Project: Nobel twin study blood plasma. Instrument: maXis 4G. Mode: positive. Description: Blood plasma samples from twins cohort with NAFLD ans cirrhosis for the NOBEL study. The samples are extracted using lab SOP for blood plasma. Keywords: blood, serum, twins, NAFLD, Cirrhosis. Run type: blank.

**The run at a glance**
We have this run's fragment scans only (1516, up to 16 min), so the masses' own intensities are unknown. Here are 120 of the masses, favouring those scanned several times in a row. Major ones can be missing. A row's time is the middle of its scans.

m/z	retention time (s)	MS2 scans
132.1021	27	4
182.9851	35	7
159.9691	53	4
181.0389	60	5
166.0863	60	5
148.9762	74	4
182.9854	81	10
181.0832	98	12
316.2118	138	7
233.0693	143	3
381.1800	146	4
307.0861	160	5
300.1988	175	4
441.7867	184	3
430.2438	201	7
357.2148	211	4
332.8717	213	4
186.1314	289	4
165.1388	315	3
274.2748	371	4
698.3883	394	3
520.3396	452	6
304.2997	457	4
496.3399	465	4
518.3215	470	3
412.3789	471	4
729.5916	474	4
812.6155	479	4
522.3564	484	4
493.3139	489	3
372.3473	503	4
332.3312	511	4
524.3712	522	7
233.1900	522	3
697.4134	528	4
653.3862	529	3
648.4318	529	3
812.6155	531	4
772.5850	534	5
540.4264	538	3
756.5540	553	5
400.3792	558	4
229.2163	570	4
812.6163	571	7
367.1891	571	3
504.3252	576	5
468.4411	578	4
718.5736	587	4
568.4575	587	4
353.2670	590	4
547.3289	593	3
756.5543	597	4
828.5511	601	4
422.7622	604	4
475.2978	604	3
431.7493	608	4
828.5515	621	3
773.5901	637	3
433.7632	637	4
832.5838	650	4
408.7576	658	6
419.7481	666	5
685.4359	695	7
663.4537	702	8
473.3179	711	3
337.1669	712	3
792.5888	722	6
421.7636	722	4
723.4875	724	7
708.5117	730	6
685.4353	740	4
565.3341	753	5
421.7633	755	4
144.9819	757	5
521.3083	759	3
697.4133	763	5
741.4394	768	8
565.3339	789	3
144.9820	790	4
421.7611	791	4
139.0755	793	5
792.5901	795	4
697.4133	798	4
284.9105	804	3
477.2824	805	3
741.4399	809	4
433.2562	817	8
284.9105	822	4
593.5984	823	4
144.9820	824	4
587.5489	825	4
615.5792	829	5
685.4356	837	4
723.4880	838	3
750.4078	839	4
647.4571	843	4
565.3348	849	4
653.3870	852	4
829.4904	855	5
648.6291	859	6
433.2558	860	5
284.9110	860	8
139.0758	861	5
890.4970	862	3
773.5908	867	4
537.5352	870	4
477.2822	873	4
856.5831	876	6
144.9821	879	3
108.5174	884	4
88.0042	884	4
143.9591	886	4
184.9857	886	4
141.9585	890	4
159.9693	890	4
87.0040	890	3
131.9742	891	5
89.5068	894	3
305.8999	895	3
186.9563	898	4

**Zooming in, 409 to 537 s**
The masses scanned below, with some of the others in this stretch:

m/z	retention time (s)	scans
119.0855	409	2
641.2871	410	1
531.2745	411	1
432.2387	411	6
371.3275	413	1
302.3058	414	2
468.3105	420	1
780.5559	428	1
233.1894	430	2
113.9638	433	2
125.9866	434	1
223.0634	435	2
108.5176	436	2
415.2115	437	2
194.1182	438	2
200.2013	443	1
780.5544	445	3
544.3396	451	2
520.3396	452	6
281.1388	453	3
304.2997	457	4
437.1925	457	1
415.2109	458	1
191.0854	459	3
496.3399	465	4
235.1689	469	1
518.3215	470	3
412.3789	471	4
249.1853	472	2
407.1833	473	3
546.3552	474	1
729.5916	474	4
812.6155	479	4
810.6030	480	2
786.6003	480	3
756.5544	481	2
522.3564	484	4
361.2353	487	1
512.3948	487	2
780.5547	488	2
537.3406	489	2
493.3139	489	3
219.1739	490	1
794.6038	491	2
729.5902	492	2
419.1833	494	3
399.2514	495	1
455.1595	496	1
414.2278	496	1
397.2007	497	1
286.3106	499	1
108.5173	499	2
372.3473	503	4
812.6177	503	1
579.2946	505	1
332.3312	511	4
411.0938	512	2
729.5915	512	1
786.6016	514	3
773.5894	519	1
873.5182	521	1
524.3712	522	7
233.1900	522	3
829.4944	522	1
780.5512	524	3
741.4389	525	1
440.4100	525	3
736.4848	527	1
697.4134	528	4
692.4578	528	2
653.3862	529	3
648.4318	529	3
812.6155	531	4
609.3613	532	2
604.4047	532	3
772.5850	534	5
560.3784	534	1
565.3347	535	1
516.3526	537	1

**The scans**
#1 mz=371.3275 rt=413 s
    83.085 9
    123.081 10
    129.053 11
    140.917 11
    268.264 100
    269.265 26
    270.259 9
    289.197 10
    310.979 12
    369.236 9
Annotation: Tentative composition C21H43N2O3+.
Assigned peaks:
83.085: C6H11+
268.264: C17H34NO+

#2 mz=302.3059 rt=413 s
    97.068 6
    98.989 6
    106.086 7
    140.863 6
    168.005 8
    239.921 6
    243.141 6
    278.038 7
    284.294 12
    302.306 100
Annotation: Composition C18H40NO2+; not identified further.

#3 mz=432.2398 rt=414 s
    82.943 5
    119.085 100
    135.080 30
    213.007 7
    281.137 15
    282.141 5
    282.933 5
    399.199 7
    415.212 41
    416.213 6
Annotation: Tentative composition C25H30N5O2+.
Assigned peaks:
119.085: C9H11+
135.080: C9H11O+
415.212: C25H27N4O2+ loss of NH3

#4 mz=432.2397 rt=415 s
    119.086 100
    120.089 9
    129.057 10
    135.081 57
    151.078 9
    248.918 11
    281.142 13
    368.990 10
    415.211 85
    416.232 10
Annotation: Tentative composition C25H30N5O2+.
Assigned peaks:
119.086: C9H11+
129.057: C9H7N+•
135.081: C9H11O+
281.142: C18H19NO2+•
415.211: C25H27N4O2+ loss of NH3

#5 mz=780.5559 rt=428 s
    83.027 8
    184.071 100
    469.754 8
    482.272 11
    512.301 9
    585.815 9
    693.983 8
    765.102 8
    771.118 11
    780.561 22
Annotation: Tentative composition C44H79NO8P+.

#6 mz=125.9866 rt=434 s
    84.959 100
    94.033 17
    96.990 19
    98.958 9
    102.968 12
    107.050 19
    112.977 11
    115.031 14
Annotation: Reads as inorganic or metal-containing ion. This scan alone may not settle the call.

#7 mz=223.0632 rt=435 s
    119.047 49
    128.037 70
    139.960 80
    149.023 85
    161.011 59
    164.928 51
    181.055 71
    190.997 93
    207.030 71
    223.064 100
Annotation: Likely calcium adduct ion: CaC10H15O3+. This scan alone may not settle the call.

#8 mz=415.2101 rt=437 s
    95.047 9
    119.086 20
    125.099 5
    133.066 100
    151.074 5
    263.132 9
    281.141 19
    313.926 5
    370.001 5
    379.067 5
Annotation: Tentative composition C24H31O6+. This scan alone may not settle the call.

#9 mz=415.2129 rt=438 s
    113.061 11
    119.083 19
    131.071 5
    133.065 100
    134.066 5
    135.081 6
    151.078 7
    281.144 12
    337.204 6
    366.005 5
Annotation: Tentative composition C24H31O6+. This scan alone may not settle the call.
Assigned peaks:
113.061: C6H9O2+
131.071: C6H11O3+
133.065: C9H9O+
135.081: C9H11O+

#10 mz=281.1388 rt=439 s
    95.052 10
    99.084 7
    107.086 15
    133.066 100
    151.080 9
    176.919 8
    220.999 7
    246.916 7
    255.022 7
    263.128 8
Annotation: Tentative composition C15H21O5+. This scan alone may not settle the call.

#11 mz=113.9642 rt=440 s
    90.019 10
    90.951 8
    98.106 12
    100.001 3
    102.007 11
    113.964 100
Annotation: Likely iron adduct ion: FeC2H4NO+. This scan alone may not settle the call.

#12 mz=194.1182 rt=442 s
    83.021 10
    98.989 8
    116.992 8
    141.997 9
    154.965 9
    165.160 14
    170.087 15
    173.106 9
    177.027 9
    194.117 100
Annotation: Tentative composition C11H16NO2+. This scan alone may not settle the call.

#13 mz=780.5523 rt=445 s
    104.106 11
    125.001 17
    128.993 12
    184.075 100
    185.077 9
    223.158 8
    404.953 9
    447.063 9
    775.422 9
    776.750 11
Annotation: Likely formula C44H78NO8P ([M+H]+, ion C44H79NO8P+).
Assigned peaks:
125.001: C2H6O4P+
184.075: C12H10NO+

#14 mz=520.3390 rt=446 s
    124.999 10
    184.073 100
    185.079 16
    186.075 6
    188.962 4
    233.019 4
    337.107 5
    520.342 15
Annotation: Likely formula C26H50NO7P ([M+H]+, ion C26H51NO7P+). Class: Glycerophospholipids. This scan alone may not settle the call.
Assigned peaks:
184.073: C5H15NO4P+
520.342: C26H51NO7P+ (precursor)

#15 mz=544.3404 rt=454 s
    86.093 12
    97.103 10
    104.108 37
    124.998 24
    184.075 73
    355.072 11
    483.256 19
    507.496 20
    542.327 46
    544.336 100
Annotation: A weak lead: LPC 20:4, C28H50NO7P, [M+H]+.

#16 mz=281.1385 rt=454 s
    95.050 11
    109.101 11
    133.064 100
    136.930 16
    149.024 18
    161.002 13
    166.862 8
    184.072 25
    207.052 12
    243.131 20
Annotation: Tentative composition C15H21O5+.

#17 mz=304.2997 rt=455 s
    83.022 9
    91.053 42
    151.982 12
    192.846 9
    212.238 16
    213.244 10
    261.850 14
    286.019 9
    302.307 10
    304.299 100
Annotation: Composition C21H38N+; not identified further.

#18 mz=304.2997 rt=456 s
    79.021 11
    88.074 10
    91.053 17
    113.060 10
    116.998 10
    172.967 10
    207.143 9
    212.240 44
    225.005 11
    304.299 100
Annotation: Composition C21H38N+; not identified further. Much of the strong signal is not assigned to this ion.

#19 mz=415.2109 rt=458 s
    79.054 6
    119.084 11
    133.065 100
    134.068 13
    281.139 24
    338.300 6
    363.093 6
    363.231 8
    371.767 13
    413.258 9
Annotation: Tentative composition C24H31O6+.
Assigned peaks:
79.054: C6H7+
133.065: C9H9O+
281.139: C15H21O5+

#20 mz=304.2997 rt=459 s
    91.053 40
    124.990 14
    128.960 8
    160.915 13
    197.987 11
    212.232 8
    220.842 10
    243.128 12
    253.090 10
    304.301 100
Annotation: Composition C21H38N+; not identified further.

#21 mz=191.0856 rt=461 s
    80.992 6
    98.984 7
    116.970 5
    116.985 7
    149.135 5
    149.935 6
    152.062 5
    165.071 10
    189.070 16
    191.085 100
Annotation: Tentative composition C15H11+.

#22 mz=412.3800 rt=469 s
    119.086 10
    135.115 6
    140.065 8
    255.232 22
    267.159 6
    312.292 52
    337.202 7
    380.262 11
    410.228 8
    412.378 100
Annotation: Composition C25H50NO3+; not identified further. This scan alone may not settle the call.

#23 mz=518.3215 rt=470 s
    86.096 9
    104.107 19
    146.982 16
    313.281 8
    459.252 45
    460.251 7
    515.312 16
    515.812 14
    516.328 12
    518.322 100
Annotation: Composition C24H50NNaO7P+; not identified further.

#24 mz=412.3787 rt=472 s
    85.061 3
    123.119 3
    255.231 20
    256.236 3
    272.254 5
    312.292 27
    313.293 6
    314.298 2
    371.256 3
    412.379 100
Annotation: Tentative composition C25H50NO3+.

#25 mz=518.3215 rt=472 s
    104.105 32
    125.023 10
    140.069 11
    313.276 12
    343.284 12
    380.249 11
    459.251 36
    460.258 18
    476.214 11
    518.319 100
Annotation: Composition C24H50NNaO7P+; not identified further.

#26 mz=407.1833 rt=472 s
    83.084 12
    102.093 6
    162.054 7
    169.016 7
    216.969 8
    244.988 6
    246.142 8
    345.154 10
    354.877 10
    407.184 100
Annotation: Tentative composition C25H27O5+. May be an in-source fragment.

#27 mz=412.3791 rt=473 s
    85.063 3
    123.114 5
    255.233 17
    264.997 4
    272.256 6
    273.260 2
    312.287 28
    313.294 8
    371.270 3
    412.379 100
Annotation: Tentative composition C25H50NO3+.

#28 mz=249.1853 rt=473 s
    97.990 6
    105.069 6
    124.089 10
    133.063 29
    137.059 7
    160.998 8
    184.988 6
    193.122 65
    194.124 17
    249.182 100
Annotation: Mass differences fit C4H8 to 193.122.

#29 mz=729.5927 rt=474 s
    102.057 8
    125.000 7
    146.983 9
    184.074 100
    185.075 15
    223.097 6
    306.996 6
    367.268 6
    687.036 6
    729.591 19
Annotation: Probably SM 36:2;O2, C41H81N2O6P, as [M+H]+.
Assigned peaks:
125.000: C2H6O4P+
146.983: C4H4O4P+
184.074: C5H15NO4P+
729.591: C41H82N2O6P+ (precursor)

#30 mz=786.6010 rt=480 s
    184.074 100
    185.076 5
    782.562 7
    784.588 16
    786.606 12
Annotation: Composition C44H85NO8P+; not identified further. This scan alone may not settle the call.
Assigned peaks:
184.074: C5H15NO4P+
786.606: C44H85NO8P+ (precursor)

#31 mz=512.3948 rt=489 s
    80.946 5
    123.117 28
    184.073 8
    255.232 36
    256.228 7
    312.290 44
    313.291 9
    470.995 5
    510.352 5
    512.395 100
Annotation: Tentative composition C29H54NO6+.
Assigned peaks:
123.117: C9H15+
255.232: C16H31O2+
256.228: C15H30NO2+
312.290: C19H38NO2+
512.395: C29H54NO6+ (precursor)

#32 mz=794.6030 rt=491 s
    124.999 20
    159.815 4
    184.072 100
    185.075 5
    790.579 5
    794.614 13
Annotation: Probably PC O-38:5, C46H84NO7P, as [M+H]+.
Assigned peaks:
124.999: C2H6O4P+
184.072: C5H15NO4P+
794.614: C46H85NO7P+ (precursor)

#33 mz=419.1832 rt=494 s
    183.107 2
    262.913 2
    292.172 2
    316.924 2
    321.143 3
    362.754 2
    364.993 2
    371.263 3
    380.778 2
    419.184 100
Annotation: Tentative composition C24H28NaO5+. This ion alone may not settle the call.

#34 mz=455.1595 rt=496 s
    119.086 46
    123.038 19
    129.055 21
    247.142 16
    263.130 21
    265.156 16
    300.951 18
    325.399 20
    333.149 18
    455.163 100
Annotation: Unassigned.

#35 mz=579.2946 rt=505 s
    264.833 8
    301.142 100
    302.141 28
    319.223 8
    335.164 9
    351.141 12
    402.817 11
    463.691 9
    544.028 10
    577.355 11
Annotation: Tentative composition C32H44NaO8+. This scan alone may not settle the call.
Assigned peaks:
301.142: C16H22NaO4+
319.223: C18H32NaO3+
335.164: C22H23O3+
351.141: C16H24NaO7+

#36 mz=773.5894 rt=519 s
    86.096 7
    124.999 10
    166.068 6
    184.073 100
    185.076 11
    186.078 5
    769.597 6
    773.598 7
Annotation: Tentative composition C43H83NO8P+.

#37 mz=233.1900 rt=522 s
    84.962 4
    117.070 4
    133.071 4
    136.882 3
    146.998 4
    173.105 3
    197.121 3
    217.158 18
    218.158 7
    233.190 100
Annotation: Tentative composition C16H25O+.

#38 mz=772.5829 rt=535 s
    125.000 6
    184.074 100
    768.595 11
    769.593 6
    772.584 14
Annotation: Composition C43H83NO8P+; not identified further. This scan alone may not settle the call.
Assigned peaks:
125.000: C2H6O4P+
184.074: C5H15NO4P+
772.584: C43H83NO8P+ (precursor)

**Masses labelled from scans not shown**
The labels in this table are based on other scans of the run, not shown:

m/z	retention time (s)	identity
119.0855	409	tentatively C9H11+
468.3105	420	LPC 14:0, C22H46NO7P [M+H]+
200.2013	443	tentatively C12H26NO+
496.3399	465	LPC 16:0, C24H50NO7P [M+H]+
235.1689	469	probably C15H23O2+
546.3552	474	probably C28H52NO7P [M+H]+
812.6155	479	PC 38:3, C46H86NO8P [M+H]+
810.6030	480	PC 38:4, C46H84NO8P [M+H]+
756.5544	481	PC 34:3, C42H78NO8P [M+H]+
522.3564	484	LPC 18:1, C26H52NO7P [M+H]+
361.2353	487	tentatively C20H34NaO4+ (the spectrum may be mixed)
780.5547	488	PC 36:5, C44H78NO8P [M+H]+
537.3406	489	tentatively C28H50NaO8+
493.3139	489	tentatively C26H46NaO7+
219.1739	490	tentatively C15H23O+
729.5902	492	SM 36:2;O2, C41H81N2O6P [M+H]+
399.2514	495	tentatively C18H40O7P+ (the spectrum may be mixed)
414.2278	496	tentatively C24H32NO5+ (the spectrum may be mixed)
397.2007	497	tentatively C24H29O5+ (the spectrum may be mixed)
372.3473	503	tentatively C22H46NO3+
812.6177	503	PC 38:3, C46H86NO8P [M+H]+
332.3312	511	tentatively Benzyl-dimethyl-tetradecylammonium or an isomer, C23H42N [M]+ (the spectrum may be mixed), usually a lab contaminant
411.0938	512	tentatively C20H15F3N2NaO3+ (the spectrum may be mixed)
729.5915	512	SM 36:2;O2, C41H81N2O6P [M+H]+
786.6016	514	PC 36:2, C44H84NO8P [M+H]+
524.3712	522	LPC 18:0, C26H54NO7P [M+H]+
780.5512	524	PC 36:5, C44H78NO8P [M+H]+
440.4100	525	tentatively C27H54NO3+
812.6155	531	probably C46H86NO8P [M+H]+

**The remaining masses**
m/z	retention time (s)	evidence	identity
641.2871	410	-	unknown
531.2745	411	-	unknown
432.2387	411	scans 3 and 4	tentatively C25H30N5O2+
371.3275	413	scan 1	tentatively C21H43N2O3+
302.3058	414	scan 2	probably C18H40NO2+
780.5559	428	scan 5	tentatively C44H79NO8P+
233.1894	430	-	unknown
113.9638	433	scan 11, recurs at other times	probably an iron adduct ion (perhaps background, or a peak's tail)
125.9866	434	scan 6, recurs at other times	probably an inorganic or metal-containing ion (perhaps background, or a peak's tail)
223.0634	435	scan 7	probably a calcium adduct ion
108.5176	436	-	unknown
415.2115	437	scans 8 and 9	tentatively C24H31O6+
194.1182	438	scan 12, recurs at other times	tentatively C11H16NO2+ (perhaps background, or a peak's tail)
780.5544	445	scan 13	probably C44H78NO8P [M+H]+
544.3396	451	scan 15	tentatively LPC 20:4, C28H50NO7P [M+H]+
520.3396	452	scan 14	probably C26H50NO7P [M+H]+
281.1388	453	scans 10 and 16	tentatively C15H21O5+
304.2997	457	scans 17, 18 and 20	probably C21H38N+
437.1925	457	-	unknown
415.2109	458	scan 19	tentatively C24H31O6+
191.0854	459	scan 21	tentatively C15H11+
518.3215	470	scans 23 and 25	probably C24H50NNaO7P+
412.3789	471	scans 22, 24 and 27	probably C25H50NO3+
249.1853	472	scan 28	unknown
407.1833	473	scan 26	tentatively C25H27O5+
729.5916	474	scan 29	likely SM 36:2;O2, C41H81N2O6P [M+H]+
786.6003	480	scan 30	probably C44H85NO8P+
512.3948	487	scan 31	tentatively C29H54NO6+
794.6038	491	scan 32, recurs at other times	likely PC O-38:5, C46H84NO7P [M+H]+ (perhaps background, or a peak's tail)
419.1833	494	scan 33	tentatively C24H28NaO5+
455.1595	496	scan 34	unknown
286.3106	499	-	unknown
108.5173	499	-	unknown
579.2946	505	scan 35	tentatively C32H44NaO8+
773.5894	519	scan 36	perhaps an isotope peak of C43H83NO8P+
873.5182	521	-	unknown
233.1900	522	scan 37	tentatively C16H25O+
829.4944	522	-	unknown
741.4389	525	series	probably a PEG-type polymer or detergent, in a series 44.026 Da apart in neutral mass
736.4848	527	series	probably a PEG-type polymer or detergent, in a series 44.026 Da apart in neutral mass
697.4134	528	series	probably a PEG-type polymer or detergent, in a series 44.026 Da apart in neutral mass
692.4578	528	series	probably a PEG-type polymer or detergent, in a series 44.026 Da apart in neutral mass
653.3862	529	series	probably a PEG-type polymer or detergent, in a series 44.026 Da apart in neutral mass
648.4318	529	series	probably a PEG-type polymer or detergent, in a series 44.026 Da apart in neutral mass
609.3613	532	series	probably a PEG-type polymer or detergent, in a series 44.026 Da apart in neutral mass
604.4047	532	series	probably a PEG-type polymer or detergent, in a series 44.026 Da apart in neutral mass
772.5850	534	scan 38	probably C43H83NO8P+
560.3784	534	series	probably a PEG-type polymer or detergent, in a series 44.026 Da apart in neutral mass
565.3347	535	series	probably a PEG-type polymer or detergent, in a series 44.026 Da apart in neutral mass
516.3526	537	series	probably a PEG-type polymer or detergent, in a series 44.026 Da apart in neutral mass